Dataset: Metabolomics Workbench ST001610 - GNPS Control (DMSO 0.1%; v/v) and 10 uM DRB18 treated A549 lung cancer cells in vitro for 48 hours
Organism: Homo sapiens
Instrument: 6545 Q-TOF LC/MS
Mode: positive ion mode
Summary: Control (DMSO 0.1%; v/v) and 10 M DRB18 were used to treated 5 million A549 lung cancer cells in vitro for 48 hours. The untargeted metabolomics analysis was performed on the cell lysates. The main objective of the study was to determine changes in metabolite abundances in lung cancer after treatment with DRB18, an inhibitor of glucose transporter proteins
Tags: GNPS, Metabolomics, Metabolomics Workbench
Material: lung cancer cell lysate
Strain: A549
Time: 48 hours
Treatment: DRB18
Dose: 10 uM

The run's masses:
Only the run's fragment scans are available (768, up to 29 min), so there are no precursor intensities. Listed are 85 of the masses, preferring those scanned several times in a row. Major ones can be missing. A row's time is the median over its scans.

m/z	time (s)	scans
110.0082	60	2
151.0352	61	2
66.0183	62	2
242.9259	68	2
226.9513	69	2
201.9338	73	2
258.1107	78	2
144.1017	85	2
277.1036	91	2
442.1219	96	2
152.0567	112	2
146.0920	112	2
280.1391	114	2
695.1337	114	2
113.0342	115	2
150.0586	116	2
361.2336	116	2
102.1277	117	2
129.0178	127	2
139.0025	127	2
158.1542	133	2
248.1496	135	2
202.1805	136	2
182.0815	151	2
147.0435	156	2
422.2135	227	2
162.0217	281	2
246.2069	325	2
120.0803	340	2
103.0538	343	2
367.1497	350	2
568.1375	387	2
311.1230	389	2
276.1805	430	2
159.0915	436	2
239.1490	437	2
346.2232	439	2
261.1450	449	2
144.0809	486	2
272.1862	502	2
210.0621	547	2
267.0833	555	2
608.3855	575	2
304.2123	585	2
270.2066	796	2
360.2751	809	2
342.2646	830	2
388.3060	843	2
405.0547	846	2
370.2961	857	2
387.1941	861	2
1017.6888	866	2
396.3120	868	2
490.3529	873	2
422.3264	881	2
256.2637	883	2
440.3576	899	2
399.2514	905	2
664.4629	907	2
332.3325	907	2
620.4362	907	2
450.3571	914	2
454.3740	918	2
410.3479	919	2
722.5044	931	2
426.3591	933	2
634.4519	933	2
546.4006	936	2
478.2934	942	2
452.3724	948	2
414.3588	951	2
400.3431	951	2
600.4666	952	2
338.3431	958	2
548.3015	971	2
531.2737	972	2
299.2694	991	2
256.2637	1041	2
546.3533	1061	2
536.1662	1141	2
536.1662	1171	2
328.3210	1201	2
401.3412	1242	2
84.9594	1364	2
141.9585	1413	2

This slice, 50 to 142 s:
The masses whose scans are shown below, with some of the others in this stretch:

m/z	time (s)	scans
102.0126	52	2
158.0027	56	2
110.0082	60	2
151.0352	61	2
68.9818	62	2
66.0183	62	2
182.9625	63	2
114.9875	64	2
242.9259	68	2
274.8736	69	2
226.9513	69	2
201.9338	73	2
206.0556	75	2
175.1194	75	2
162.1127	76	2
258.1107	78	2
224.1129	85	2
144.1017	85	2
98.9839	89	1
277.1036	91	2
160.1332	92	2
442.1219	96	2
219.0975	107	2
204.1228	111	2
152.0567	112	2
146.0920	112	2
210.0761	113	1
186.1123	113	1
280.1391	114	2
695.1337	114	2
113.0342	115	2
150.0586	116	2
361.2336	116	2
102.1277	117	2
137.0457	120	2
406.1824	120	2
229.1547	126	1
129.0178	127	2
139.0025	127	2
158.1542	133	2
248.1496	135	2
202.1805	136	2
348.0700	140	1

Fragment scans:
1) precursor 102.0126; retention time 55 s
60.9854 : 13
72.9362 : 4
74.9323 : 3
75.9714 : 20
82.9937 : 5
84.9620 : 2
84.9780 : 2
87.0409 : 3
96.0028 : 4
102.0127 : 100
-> Reads as inorganic or metal-containing ion. Confidence 0.80.

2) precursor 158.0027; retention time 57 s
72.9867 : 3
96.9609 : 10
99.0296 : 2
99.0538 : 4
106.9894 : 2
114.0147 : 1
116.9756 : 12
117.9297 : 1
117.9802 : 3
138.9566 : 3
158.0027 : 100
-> Reads as inorganic or metal-containing ion. Confidence 0.80.

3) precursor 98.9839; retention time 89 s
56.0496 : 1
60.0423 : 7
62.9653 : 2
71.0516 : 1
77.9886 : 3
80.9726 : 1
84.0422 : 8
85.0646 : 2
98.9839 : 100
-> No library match. No formula scored well. Losses from the precursor: H2O to 80.9726.

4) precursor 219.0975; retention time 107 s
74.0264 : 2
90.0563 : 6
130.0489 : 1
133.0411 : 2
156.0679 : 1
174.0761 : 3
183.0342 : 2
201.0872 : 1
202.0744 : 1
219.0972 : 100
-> Composition C8H15N2O5+; not identified further.

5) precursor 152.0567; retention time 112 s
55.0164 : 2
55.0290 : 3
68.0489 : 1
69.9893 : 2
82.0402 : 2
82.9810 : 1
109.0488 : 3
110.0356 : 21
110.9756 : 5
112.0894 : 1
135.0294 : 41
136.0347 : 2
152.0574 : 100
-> Composition C5H6N5O+; not identified further. Confidence 0.98. Class: Imidazopyrimidines. This scan alone may not settle the call.

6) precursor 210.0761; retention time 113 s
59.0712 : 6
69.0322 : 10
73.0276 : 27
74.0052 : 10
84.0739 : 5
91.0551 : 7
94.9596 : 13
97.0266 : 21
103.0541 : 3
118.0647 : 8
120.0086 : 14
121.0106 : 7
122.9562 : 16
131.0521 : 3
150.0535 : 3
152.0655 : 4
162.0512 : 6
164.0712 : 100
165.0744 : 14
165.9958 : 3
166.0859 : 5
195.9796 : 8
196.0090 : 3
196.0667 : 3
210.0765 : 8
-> Assigned ions: 164.0712 C9H10NO2+, 73.0276 C3H5O2+. Tentative composition C10H12NO4+. Confidence 0.55.

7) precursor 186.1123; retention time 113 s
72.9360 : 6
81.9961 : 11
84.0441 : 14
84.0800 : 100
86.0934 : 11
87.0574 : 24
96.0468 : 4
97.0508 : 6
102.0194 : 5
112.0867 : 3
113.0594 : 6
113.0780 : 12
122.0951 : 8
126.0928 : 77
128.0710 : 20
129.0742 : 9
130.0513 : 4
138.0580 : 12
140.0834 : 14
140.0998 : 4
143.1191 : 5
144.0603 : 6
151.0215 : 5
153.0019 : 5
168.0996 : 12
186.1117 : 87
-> Ion C9H16NO3+, likely [M+H]+ of C9H15NO3; structure open.

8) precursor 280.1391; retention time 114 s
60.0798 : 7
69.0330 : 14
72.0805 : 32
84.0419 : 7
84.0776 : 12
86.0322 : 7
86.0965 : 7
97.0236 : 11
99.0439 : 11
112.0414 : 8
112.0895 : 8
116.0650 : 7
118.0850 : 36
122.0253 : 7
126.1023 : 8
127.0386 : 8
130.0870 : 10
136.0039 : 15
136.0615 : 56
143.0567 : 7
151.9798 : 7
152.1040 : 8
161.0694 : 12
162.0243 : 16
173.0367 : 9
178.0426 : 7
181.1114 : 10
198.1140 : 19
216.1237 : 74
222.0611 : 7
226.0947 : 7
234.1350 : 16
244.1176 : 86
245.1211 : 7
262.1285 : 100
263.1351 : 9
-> Peaks explained: 262.1285 C11H20NO6+, 244.1176 C11H18NO5+, 216.1237 C10H18NO4+, 72.0805 C4H10N+. Ion C11H22NO7+, likely [M+H]+ of C11H21NO7; structure open. Confidence 0.77. Class: Carboxylic acids and derivatives.
Chance of each structure for C11H21NO7 [M+H]+: CC(C)C(NCC(=O)C(O)C(O)C(O)CO)C(=O)O, p=0.23 | N-(1-deoxy-fructopyranos-1-yl)-valine betaine, CC(C)C(NCC1(O)OCC(O)C(O)C1O)C(=O)O, p=0.08 | N-(1-Deoxy-1-fructosyl)valine, CC(C)C(NCC1(O)OC(CO)C(O)C1O)C(=O)O, p=0.07 | Fructosyl valine, CC(C)C(NC1(CO)OC(CO)C(O)C1O)C(=O)O, p=0.04 | other, p=0.58

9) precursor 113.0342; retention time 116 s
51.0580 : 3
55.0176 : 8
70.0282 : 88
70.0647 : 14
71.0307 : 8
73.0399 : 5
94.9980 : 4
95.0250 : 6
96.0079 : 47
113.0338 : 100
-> Assigned ions: 96.0079 C4H2NO2+, 70.0282 C3H4NO+. Likely Uracil, O=c1cc[nH]c(=O)[nH]1 (C4H4N2O2, [M+H]+). Confidence 0.76. Class: Diazines.
Chance of each structure for C4H4N2O2 [M+H]+: Uracil, O=c1cc[nH]c(=O)[nH]1, p=0.76 | other, p=0.24

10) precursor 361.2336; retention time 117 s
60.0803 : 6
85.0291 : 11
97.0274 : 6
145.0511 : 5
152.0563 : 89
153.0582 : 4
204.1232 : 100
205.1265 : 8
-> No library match. No formula scored well. Low-mass fragments fit 85.0291 C4H5O2+, 60.0803 C3H10N+.

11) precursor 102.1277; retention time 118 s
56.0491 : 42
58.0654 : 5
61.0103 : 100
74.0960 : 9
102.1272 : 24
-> Fragment formulas: 74.0960 C4H12N+, 58.0654 C3H8N+. Tentative composition C6H16N+. Some main peaks are unassigned, so the spectrum may be mixed.

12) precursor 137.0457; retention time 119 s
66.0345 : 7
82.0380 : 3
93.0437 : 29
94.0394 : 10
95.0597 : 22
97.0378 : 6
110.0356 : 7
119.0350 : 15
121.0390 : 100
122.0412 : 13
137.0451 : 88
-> Fragments: 119.0350 C5H3N4+, 110.0356 C4H4N3O+, 94.0394 C4H4N3+, 66.0345 C4H4N+. Ion C5H5N4O+, likely [M+H]+ of C5H4N4O; structure open. Some main peaks are unassigned, so the spectrum may be mixed.

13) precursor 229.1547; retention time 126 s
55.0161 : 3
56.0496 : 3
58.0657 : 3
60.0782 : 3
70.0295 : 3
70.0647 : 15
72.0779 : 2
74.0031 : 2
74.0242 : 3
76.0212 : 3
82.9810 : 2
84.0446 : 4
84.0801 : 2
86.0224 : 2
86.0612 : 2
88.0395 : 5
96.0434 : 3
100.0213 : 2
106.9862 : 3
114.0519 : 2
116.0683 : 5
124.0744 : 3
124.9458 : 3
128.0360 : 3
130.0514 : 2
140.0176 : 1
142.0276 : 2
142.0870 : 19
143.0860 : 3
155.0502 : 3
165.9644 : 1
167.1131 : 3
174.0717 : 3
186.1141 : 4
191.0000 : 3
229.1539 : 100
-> Tentative composition C11H21N2O3+. This spectrum alone may not be enough to confirm it.

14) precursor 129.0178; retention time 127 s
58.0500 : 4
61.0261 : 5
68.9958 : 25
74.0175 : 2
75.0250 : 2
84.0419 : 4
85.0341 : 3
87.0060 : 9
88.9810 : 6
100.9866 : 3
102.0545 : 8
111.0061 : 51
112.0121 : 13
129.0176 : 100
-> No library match. No formula scored well. Losses from the precursor: H2O to 111.0061, C2H2O to 87.0060, C2H4O2 to 68.9958.

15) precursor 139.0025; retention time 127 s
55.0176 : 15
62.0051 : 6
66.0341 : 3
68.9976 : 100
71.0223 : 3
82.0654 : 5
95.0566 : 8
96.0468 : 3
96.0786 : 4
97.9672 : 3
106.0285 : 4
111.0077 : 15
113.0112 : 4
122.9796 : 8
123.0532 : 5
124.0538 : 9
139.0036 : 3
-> Tentative composition C6H3O4+. This spectrum alone may not be enough to confirm it. Confidence 0.84.
Chance of each structure for C6H4O5 [M+H-H2O]+: 2-hydroxy-6-oxopyran-4-carboxylic acid, O=C(O)c1cc(O)oc(=O)c1, p=0.04 | 4-hydroxy-6-oxopyran-3-carboxylic acid, O=C(O)c1coc(=O)cc1O, p=0.04 | 4-hydroxy-6-oxopyran-2-carboxylic acid, O=C(O)c1cc(O)cc(=O)o1, p=0.03 | other, p=0.89

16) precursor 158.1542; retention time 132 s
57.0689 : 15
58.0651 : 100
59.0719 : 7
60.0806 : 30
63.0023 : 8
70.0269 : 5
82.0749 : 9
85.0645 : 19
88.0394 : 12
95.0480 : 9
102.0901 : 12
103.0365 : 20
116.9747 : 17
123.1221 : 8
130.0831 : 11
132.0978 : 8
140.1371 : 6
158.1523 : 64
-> Assigned product ions: 60.0806 C3H10N+, 58.0651 C3H8N+. [M+H]+ of C9H19NO; best candidate, uncertain: 2,2,6,6-Tetramethyl-4-piperidinol, CC1(C)CC(O)CC(C)(C)N1. Confidence 0.57.
Chance of each structure: 2,2,6,6-Tetramethyl-4-piperidinol, CC1(C)CC(O)CC(C)(C)N1 as [M+H]+, p=0.57 | 1-(1,1-dimethylpiperidin-1-ium-2-yl)ethanol, CC(O)C1CCCC[N+]1(C)C as [M]+, p=0.03 | other, p=0.40

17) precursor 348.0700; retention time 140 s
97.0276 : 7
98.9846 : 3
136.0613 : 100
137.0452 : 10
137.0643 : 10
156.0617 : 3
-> Fragment formulas: 137.0452 C5H5N4O+, 136.0613 C5H6N5+. Likely adenosine 5'-monophosphate, Nc1ncnc2c1ncn2C1OC(COP(=O)(O)O)C(O)C1O (C10H14N5O7P, [M+H]+). Confidence 0.79. Class: Purine nucleotides.
Chance of each structure for C10H14N5O7P [M+H]+: adenosine 5'-monophosphate, Nc1ncnc2c1ncn2C1OC(COP(=O)(O)O)C(O)C1O, p=0.79 | 3'-AMP, Nc1ncnc2c1ncn2C1OC(CO)C(OP(=O)(O)O)C1O, p=0.03 | other, p=0.18

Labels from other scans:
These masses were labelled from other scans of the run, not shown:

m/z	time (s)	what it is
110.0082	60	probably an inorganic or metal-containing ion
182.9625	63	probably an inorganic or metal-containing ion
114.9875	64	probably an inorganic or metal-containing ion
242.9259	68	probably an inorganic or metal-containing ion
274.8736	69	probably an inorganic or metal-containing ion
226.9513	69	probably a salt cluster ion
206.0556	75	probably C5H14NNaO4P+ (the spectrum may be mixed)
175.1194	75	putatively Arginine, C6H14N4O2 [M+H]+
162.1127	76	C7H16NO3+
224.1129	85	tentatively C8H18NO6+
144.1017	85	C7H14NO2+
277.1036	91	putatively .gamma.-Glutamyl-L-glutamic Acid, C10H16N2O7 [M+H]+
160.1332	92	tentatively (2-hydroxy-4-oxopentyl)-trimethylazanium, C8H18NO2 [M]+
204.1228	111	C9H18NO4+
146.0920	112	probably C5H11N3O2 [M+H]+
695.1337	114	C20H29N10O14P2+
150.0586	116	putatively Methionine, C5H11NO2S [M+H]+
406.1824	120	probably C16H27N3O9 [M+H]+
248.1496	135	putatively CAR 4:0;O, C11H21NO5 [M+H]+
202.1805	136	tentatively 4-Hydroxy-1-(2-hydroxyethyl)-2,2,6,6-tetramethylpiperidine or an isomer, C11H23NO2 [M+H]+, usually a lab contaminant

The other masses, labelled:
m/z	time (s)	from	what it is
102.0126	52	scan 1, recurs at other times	probably an inorganic or metal-containing ion (perhaps background, or a peak's tail)
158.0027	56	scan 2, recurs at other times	probably an inorganic or metal-containing ion (perhaps background, or a peak's tail)
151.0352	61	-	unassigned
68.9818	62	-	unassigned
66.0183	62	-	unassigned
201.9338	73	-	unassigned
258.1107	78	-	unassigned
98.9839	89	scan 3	unassigned
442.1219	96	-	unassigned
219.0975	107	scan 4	probably C8H15N2O5+
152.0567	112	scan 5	probably C5H6N5O+
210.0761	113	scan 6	tentatively C10H12NO4+
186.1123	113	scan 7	probably C9H15NO3 [M+H]+
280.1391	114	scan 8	probably C11H21NO7 [M+H]+
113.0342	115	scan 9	likely Uracil, C4H4N2O2 [M+H]+
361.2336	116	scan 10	unassigned
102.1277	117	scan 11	tentatively C6H16N+ (the spectrum may be mixed)
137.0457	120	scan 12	probably C5H4N4O [M+H]+ (the spectrum may be mixed)
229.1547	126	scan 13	tentatively C11H21N2O3+
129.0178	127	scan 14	unassigned
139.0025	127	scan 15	tentatively C6H3O4+
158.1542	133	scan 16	tentatively 2,2,6,6-Tetramethyl-4-piperidinol, C9H19NO [M+H]+, usually a lab contaminant
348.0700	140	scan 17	likely adenosine 5'-monophosphate, C10H14N5O7P [M+H]+